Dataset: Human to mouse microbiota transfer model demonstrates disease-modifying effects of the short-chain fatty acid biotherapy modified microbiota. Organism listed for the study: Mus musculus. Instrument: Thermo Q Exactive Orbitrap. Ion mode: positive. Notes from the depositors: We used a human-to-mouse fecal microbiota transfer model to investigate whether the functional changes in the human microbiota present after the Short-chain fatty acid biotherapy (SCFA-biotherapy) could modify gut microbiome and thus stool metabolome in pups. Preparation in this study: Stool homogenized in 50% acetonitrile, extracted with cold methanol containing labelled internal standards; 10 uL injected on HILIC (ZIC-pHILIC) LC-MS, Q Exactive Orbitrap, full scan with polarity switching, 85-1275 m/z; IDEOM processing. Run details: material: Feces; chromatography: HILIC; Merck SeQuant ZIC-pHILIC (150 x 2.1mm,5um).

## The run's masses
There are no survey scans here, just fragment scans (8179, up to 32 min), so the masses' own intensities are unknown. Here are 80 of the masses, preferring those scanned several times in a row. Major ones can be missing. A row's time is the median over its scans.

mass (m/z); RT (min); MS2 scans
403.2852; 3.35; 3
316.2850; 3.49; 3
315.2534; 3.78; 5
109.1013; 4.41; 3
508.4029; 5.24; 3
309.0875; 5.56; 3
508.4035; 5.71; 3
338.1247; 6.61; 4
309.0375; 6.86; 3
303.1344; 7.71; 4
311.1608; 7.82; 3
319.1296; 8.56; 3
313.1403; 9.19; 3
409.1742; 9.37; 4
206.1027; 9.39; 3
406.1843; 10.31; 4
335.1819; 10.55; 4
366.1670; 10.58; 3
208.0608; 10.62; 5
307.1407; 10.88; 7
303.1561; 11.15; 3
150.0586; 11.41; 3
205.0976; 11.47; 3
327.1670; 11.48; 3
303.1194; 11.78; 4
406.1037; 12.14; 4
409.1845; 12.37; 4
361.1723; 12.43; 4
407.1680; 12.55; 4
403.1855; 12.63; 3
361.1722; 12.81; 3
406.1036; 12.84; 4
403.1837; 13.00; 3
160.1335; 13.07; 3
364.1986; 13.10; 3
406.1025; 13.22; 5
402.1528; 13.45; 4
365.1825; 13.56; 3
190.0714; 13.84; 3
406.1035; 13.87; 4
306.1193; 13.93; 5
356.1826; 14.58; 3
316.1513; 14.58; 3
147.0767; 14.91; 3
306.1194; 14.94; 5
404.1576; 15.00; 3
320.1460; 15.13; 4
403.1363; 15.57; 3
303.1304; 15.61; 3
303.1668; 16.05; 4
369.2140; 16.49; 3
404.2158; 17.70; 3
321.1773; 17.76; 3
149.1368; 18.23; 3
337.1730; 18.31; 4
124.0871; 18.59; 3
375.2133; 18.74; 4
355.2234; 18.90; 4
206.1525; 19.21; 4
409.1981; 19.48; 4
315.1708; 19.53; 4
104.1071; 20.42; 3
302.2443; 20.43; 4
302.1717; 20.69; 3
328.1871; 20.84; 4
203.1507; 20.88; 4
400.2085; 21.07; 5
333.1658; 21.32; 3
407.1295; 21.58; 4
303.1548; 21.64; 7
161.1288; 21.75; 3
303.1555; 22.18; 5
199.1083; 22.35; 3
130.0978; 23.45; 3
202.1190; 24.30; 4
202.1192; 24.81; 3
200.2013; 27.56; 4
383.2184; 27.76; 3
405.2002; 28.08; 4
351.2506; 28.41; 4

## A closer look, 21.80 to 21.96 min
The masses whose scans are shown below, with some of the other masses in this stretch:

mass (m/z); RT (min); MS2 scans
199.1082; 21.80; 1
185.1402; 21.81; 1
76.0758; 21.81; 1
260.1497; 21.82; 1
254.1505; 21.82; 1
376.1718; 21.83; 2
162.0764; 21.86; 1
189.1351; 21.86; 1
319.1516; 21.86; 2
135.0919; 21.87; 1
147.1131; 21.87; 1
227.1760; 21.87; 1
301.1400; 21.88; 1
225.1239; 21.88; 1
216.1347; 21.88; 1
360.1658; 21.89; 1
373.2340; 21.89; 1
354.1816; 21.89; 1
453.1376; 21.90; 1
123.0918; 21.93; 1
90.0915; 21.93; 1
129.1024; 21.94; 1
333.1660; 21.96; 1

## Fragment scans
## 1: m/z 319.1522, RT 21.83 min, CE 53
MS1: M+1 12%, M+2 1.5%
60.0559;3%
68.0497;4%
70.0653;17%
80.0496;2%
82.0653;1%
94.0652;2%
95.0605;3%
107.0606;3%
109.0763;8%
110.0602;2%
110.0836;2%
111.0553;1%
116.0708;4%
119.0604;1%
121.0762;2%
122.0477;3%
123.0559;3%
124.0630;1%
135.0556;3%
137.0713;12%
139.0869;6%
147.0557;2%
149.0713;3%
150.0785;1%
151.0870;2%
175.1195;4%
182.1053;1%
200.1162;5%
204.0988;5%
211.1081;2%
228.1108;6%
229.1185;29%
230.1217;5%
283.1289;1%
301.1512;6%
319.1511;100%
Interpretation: Ion formula probably C13H23N2O7+.
Fragment ions: 68.0497 C4H6N+; 70.0653 C4H8N+; 80.0496 C5H6N+; 82.0653 C5H8N+; 94.0652 C6H8N+; 95.0605 C5H7N2+; 107.0606 C6H7N2+; 109.0763 C6H9N2+; 110.0602 C6H8NO+; 111.0553 C5H7N2O+; 116.0708 C5H10NO2+; 119.0604 C7H7N2+; 121.0762 C7H9N2+; 122.0477 C6H6N2O+•; 123.0559 C6H7N2O+; 135.0556 C7H7N2O+; 137.0713 C7H9N2O+; 139.0869 C7H11N2O+; 147.0557 C8H7N2O+; 149.0713 C8H9N2O+; 151.0870 C8H11N2O+; 211.1081 C10H15N2O3+; 228.1108 C10H16N2O4+•; 229.1185 C10H17N2O4+ loss of C3H6O3; 283.1289 C13H19N2O5+ loss of 2 H2O; 319.1511 C13H23N2O7+ precursor

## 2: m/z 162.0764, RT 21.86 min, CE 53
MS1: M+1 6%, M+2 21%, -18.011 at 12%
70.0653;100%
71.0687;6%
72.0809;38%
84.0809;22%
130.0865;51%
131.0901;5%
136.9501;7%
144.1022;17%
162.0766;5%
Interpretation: Ion formula probably C6H12NO4+.
Fragment ions: 70.0653 C4H8N+ loss of C2H4O4; 72.0809 C4H10N+ loss of C2H2O4; 84.0809 C5H10N+ loss of CH2O4; 162.0766 C6H12NO4+ precursor

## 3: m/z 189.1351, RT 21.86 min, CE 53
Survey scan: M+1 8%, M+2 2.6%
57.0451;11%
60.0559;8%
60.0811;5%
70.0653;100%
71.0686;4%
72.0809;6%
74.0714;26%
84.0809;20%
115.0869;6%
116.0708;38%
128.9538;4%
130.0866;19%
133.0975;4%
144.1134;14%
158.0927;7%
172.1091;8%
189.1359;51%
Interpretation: Tentative: Targinine (C7H16N4O2, [M+H]+), CN=C(N)NCCCC(N)C(=O)O, or a close isomer.
Fragment ions: 57.0451 C2H5N2+; 70.0653 C4H8N+; 72.0809 C4H10N+; 115.0869 C5H11N2O+ loss of C2H6N2O; 116.0708 C5H10NO2+ loss of C2H7N3; 133.0975 C5H13N2O2+ loss of C2H4N2; 144.1134 C6H14N3O+ loss of CH3NO; 158.0927 C6H12N3O2+ loss of CH5N; 172.1091 C7H14N3O2+ loss of NH3; 189.1359 C7H17N4O2+ precursor

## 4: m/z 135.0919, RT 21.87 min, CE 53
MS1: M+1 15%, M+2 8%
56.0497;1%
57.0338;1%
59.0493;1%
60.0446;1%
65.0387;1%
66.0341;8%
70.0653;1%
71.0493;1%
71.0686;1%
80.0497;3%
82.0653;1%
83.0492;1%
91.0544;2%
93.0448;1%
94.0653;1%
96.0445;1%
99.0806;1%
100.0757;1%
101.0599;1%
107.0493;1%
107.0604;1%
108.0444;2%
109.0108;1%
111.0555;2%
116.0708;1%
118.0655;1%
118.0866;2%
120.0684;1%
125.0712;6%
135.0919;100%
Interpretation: Ion formula C8H11N2+; adduct and structure open.

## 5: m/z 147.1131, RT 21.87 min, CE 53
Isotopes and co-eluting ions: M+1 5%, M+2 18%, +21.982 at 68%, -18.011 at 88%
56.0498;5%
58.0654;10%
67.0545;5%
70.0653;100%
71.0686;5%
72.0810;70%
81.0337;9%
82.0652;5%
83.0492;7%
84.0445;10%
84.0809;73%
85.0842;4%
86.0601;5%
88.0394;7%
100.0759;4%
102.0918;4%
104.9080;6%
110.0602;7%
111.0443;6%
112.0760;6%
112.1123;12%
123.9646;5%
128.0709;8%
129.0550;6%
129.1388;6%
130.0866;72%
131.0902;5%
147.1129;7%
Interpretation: Ion formula C6H15N2O2+; adduct and structure open.
Fragment ions: 56.0498 C3H6N+ loss of C3H9NO2; 58.0654 C3H8N+ loss of C3H7NO2; 67.0545 C5H7+; 70.0653 C4H8N+ loss of C2H7NO2; 72.0810 C4H10N+ loss of C2H5NO2; 82.0652 C5H8N+; 83.0492 C5H7O+; 84.0445 C4H6NO+; 84.0809 C5H10N+ loss of CH5NO2; 86.0601 C4H8NO+ loss of C2H7NO; 88.0394 C3H6NO2+ loss of C3H9N; 100.0759 C5H10NO+ loss of CH5NO; 102.0918 C5H12NO+ loss of CH3NO; 112.0760 C6H10NO+ loss of H2O + NH3; 130.0866 C6H12NO2+ loss of NH3; 147.1129 C6H15N2O2+ precursor

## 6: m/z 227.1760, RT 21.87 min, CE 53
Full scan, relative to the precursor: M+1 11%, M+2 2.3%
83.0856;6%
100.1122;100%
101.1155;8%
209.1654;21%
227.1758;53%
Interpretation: Ion formula C12H23N2O2+; adduct and structure open.
Fragment ions: 83.0856 C6H11+; 100.1122 C6H14N+; 209.1654 C12H21N2O+ loss of H2O; 227.1758 C12H23N2O2+ precursor

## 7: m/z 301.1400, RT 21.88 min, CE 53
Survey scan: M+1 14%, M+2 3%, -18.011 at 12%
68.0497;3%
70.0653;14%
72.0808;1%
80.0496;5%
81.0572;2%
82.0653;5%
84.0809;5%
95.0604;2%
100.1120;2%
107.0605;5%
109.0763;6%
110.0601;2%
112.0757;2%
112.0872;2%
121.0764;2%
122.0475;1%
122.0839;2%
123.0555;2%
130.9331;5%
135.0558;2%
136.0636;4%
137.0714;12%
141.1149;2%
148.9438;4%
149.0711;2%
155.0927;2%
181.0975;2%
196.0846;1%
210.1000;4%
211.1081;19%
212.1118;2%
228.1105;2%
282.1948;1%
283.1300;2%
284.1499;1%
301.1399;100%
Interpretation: Ion formula C13H21N2O6+; adduct and structure open.
Fragment ions: 68.0497 C4H6N+; 70.0653 C4H8N+; 72.0808 C4H10N+; 80.0496 C5H6N+; 82.0653 C5H8N+; 84.0809 C5H10N+; 95.0604 C5H7N2+; 100.1120 C6H14N+; 107.0605 C6H7N2+; 109.0763 C6H9N2+; 110.0601 C6H8NO+; 112.0757 C6H10NO+; 121.0764 C7H9N2+; 123.0555 C6H7N2O+; 135.0558 C7H7N2O+; 136.0636 C7H8N2O+•; 137.0714 C7H9N2O+; 149.0711 C8H9N2O+; 181.0975 C9H13N2O2+; 210.1000 C10H14N2O3+•; 211.1081 C10H15N2O3+ loss of C3H6O3; 283.1300 C13H19N2O5+ loss of H2O; 301.1399 C13H21N2O6+ precursor

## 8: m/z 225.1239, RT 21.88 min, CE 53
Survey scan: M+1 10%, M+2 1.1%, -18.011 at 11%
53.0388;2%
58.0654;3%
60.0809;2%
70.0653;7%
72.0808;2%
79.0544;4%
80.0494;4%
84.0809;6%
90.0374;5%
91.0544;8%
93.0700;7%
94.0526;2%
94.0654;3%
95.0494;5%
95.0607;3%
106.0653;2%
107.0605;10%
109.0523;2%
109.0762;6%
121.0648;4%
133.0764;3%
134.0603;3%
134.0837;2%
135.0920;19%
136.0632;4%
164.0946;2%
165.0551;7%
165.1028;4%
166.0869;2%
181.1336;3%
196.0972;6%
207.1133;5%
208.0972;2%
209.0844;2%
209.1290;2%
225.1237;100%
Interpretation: C11H17N2O3+; most likely C11H16N2O3 as [M+H]+. No structure assigned.
Fragment ions: 53.0388 C4H5+; 58.0654 C3H8N+; 60.0809 C3H10N+; 70.0653 C4H8N+; 72.0808 C4H10N+; 79.0544 C6H7+; 80.0494 C5H6N+; 84.0809 C5H10N+; 91.0544 C7H7+; 93.0700 C7H9+; 94.0526 C5H6N2+•; 94.0654 C6H8N+; 95.0494 C6H7O+; 95.0607 C5H7N2+; 106.0653 C7H8N+; 107.0605 C6H7N2+; 109.0762 C6H9N2+; 121.0648 C8H9O+; 133.0764 C8H9N2+ loss of C3H8O3; 134.0603 C8H8NO+ loss of C3H9NO2; 135.0920 C8H11N2+ loss of C3H6O3; 136.0632 C7H8N2O+•; 164.0946 C9H12N2O+•; 165.0551 C9H9O3+ loss of C2H8N2; 165.1028 C9H13N2O+ loss of C2H4O2; 166.0869 C9H12NO2+ loss of C2H5NO; 181.1336 C10H17N2O+ loss of CO2; 196.0972 C10H14NO3+ loss of CH3N; 207.1133 C11H15N2O2+ loss of H2O; 208.0972 C11H14NO3+ loss of NH3; 225.1237 C11H17N2O3+ precursor

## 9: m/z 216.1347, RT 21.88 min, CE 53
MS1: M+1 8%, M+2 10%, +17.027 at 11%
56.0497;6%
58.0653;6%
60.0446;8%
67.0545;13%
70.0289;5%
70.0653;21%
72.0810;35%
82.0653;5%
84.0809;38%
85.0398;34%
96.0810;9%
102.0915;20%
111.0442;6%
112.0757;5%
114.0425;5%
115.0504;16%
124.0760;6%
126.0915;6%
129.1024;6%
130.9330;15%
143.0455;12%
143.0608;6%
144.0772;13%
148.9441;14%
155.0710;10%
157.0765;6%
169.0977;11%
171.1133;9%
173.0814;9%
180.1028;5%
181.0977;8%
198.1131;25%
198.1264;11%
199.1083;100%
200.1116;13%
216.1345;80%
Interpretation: C9H18N3O3+; most likely C9H17N3O3 as [M+H]+. No structure assigned.
Fragment ions: 56.0497 C3H6N+; 58.0653 C3H8N+; 60.0446 C2H6NO+; 67.0545 C5H7+; 70.0289 C3H4NO+; 70.0653 C4H8N+; 72.0810 C4H10N+; 82.0653 C5H8N+; 84.0809 C5H10N+; 85.0398 C3H5N2O+; 96.0810 C6H10N+; 102.0915 C5H12NO+; 111.0442 C6H7O2+; 112.0757 C6H10NO+; 115.0504 C4H7N2O2+; 124.0760 C7H10NO+ loss of C2H8N2O2; 126.0915 C7H12NO+ loss of C2H6N2O2; 129.1024 C6H13N2O+ loss of C3H5NO2; 143.0455 C5H7N2O3+ loss of C4H11N; 144.0772 C5H10N3O2+ loss of C4H8O; 155.0710 C8H11O3+ loss of CH7N3; 169.0977 C8H13N2O2+ loss of CH5NO; 171.1133 C8H15N2O2+ loss of CH3NO; 181.0977 C9H13N2O2+ loss of H2O + NH3; 199.1083 C9H15N2O3+ loss of NH3; 216.1345 C9H18N3O3+ precursor

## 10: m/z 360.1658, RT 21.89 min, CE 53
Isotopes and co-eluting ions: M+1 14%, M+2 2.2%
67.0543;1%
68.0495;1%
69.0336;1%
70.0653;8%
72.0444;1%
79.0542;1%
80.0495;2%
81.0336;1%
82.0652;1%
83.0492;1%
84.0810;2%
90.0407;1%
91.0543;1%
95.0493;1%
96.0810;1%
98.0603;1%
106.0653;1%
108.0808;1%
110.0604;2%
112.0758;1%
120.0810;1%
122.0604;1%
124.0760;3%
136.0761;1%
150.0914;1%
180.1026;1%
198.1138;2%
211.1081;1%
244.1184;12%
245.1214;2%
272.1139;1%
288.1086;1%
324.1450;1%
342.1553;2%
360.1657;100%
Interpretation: Ion formula C16H26NO8+; adduct and structure open.
Fragment ions: 67.0543 C5H7+; 68.0495 C4H6N+; 69.0336 C4H5O+; 70.0653 C4H8N+; 72.0444 C3H6NO+; 79.0542 C6H7+; 80.0495 C5H6N+; 81.0336 C5H5O+; 82.0652 C5H8N+; 83.0492 C5H7O+; 84.0810 C5H10N+; 91.0543 C7H7+; 95.0493 C6H7O+; 96.0810 C6H10N+; 98.0603 C5H8NO+; 106.0653 C7H8N+; 108.0808 C7H10N+; 110.0604 C6H8NO+; 112.0758 C6H10NO+; 120.0810 C8H10N+; 122.0604 C7H8NO+; 124.0760 C7H10NO+; 136.0761 C8H10NO+; 150.0914 C9H12NO+; 180.1026 C10H14NO2+; 244.1184 C11H18NO5+; 272.1139 C12H18NO6+ loss of C4H8O2; 288.1086 C12H18NO7+ loss of C4H8O; 324.1450 C16H22NO6+ loss of 2 H2O; 342.1553 C16H24NO7+ loss of H2O; 360.1657 C16H26NO8+ precursor

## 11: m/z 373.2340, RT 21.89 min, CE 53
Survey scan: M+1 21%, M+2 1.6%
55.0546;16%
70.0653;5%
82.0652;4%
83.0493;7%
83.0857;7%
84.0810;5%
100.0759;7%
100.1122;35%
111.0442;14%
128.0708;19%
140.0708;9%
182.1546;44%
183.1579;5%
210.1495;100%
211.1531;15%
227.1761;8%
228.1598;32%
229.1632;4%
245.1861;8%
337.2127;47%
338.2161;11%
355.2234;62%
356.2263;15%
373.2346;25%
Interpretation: C18H33N2O6+; most likely C18H32N2O6 as [M+H]+. No structure assigned.
Fragment ions: 55.0546 C4H7+; 70.0653 C4H8N+; 82.0652 C5H8N+; 83.0493 C5H7O+; 83.0857 C6H11+; 84.0810 C5H10N+; 100.0759 C5H10NO+; 100.1122 C6H14N+; 111.0442 C6H7O2+; 128.0708 C6H10NO2+; 140.0708 C7H10NO2+; 182.1546 C11H20NO+; 210.1495 C12H20NO2+; 227.1761 C12H23N2O2+; 228.1598 C12H22NO3+; 245.1861 C12H25N2O3+; 337.2127 C18H29N2O4+ loss of 2 H2O; 355.2234 C18H31N2O5+ loss of H2O; 373.2346 C18H33N2O6+ precursor
Candidates for C18H32N2O6 [M+H]+, with the chance of each: O=C(O)CCCCC(=O)NCCCCCCNC(=O)CCCCC(=O)O (0.62); none of these (0.38)

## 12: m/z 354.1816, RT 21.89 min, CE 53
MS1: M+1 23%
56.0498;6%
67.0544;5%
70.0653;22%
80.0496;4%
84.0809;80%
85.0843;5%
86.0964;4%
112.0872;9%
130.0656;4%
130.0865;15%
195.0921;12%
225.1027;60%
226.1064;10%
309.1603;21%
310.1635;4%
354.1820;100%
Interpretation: Precursor loses CH3NO to 309.1603. Formula candidates: C20H24N3O3+ 0.86. Top candidate: [M+H]+ of C20H23N3O3. If C20H24N3O3+: assigned ions: 309.1603 C19H21N2O2+, 225.1027 C14H13N2O+, 195.0921 C13H11N2+, 130.0865 C6H12NO2+, 130.0656 C9H8N+, 112.0872 C5H10N3+, 86.0964 C5H12N+, 84.0809 C5H10N+, 80.0496 C5H6N+, 70.0653 C4H8N+, 67.0544 C5H7+, 56.0498 C3H6N+.

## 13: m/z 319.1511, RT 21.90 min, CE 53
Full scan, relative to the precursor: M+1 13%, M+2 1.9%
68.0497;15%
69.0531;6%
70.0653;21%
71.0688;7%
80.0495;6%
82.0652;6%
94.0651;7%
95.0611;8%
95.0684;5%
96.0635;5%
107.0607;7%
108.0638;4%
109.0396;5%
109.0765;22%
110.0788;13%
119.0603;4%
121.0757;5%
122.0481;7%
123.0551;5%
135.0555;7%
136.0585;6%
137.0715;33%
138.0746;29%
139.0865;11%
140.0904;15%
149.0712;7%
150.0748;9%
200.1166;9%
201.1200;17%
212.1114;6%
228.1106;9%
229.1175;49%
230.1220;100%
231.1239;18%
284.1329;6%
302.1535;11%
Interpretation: Ion formula probably C13H23N2O7+. Another ion of the same compound would help confirm this.

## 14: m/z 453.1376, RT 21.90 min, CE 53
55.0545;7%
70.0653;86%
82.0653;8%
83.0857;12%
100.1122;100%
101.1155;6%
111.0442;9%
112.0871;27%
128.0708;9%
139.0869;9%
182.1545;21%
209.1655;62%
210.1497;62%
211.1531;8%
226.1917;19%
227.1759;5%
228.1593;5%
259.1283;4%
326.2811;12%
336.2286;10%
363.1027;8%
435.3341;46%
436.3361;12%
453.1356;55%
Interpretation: By mass alone: 139.0869 C7H11N2O+, 128.0708 C6H10NO2+, 112.0871 C5H10N3+, 111.0442 C6H7O2+, 100.1122 C6H14N+, 83.0857 C6H11+, 82.0653 C5H8N+, 70.0653 C4H8N+, 55.0545 C4H7+. Formula candidates: C17H21N6O9+ 0.47. The spectrum may be mixed.

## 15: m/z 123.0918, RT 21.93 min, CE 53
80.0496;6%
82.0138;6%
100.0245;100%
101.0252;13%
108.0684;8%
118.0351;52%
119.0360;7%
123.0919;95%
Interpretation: Ion formula probably C7H11N2+. This spectrum alone may not be enough to confirm it. Much of the strong signal is not assigned to this ion. The spectrum may be mixed.

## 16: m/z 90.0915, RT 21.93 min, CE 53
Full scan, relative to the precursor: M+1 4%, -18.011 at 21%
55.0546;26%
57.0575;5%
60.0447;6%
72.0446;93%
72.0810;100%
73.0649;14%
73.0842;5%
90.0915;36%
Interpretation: C4H12NO+; most likely C4H11NO as [M+H]+. No structure assigned.
Fragment ions: 55.0546 C4H7+ loss of H2O + NH3; 60.0447 C2H6NO+ loss of C2H6; 72.0810 C4H10N+ loss of H2O; 73.0649 C4H9O+ loss of NH3; 90.0915 C4H12NO+ precursor
Candidates for C4H11NO [M+H]+, with the chance of each: 4-Amino-1-butanol, NCCCCO (0.25); butan-2-yl(oxido)azanium, CCC(C)[NH2+][O-] (0.06); 1-aminobutan-2-ol, CCC(O)CN (0.06); Dimethylethanolamine, CN(C)CCO (0.04); 2-aminobutan-1-ol, CCC(N)CO (0.03); none of these (0.56)

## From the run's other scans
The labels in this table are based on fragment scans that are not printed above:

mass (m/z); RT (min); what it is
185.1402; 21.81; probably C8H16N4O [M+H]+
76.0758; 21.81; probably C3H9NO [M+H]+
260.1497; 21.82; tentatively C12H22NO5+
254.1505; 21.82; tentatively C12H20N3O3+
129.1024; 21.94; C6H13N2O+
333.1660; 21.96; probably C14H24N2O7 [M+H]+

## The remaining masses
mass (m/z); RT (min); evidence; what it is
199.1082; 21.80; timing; probably [M+H-NH3]+ of the molecule that gives 216.1347 (C9H17N3O3)
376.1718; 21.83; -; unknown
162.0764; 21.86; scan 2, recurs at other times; tentatively C6H12NO4+ (perhaps background, or a peak's tail)
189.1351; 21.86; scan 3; tentatively Targinine or an isomer, C7H16N4O2 [M+H]+
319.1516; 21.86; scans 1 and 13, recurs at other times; tentatively C13H23N2O7+ (perhaps background, or a peak's tail)
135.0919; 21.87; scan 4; probably C8H11N2+
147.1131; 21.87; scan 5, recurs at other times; C6H15N2O2+ (perhaps background, or a peak's tail)
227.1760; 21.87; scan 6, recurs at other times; C12H23N2O2+ (perhaps background, or a peak's tail)
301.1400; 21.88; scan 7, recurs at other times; C13H21N2O6+ (perhaps background, or a peak's tail)
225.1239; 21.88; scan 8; probably C11H16N2O3 [M+H]+
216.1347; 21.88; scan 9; probably C9H17N3O3 [M+H]+
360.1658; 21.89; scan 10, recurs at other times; C16H26NO8+ (perhaps background, or a peak's tail)
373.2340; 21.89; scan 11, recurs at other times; probably C18H32N2O6 [M+H]+ (perhaps background, or a peak's tail)
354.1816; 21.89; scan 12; unknown
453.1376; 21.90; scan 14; unknown
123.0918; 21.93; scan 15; tentatively C7H11N2+ (the spectrum may be mixed)
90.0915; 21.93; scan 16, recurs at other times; probably C4H11NO [M+H]+ (perhaps background, or a peak's tail)

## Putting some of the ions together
- At 21.88 min, 2 masses probably come from one molecule, C9H17N3O3: 216.1347 [M+H]+ and 199.1082 [M+H-NH3]+.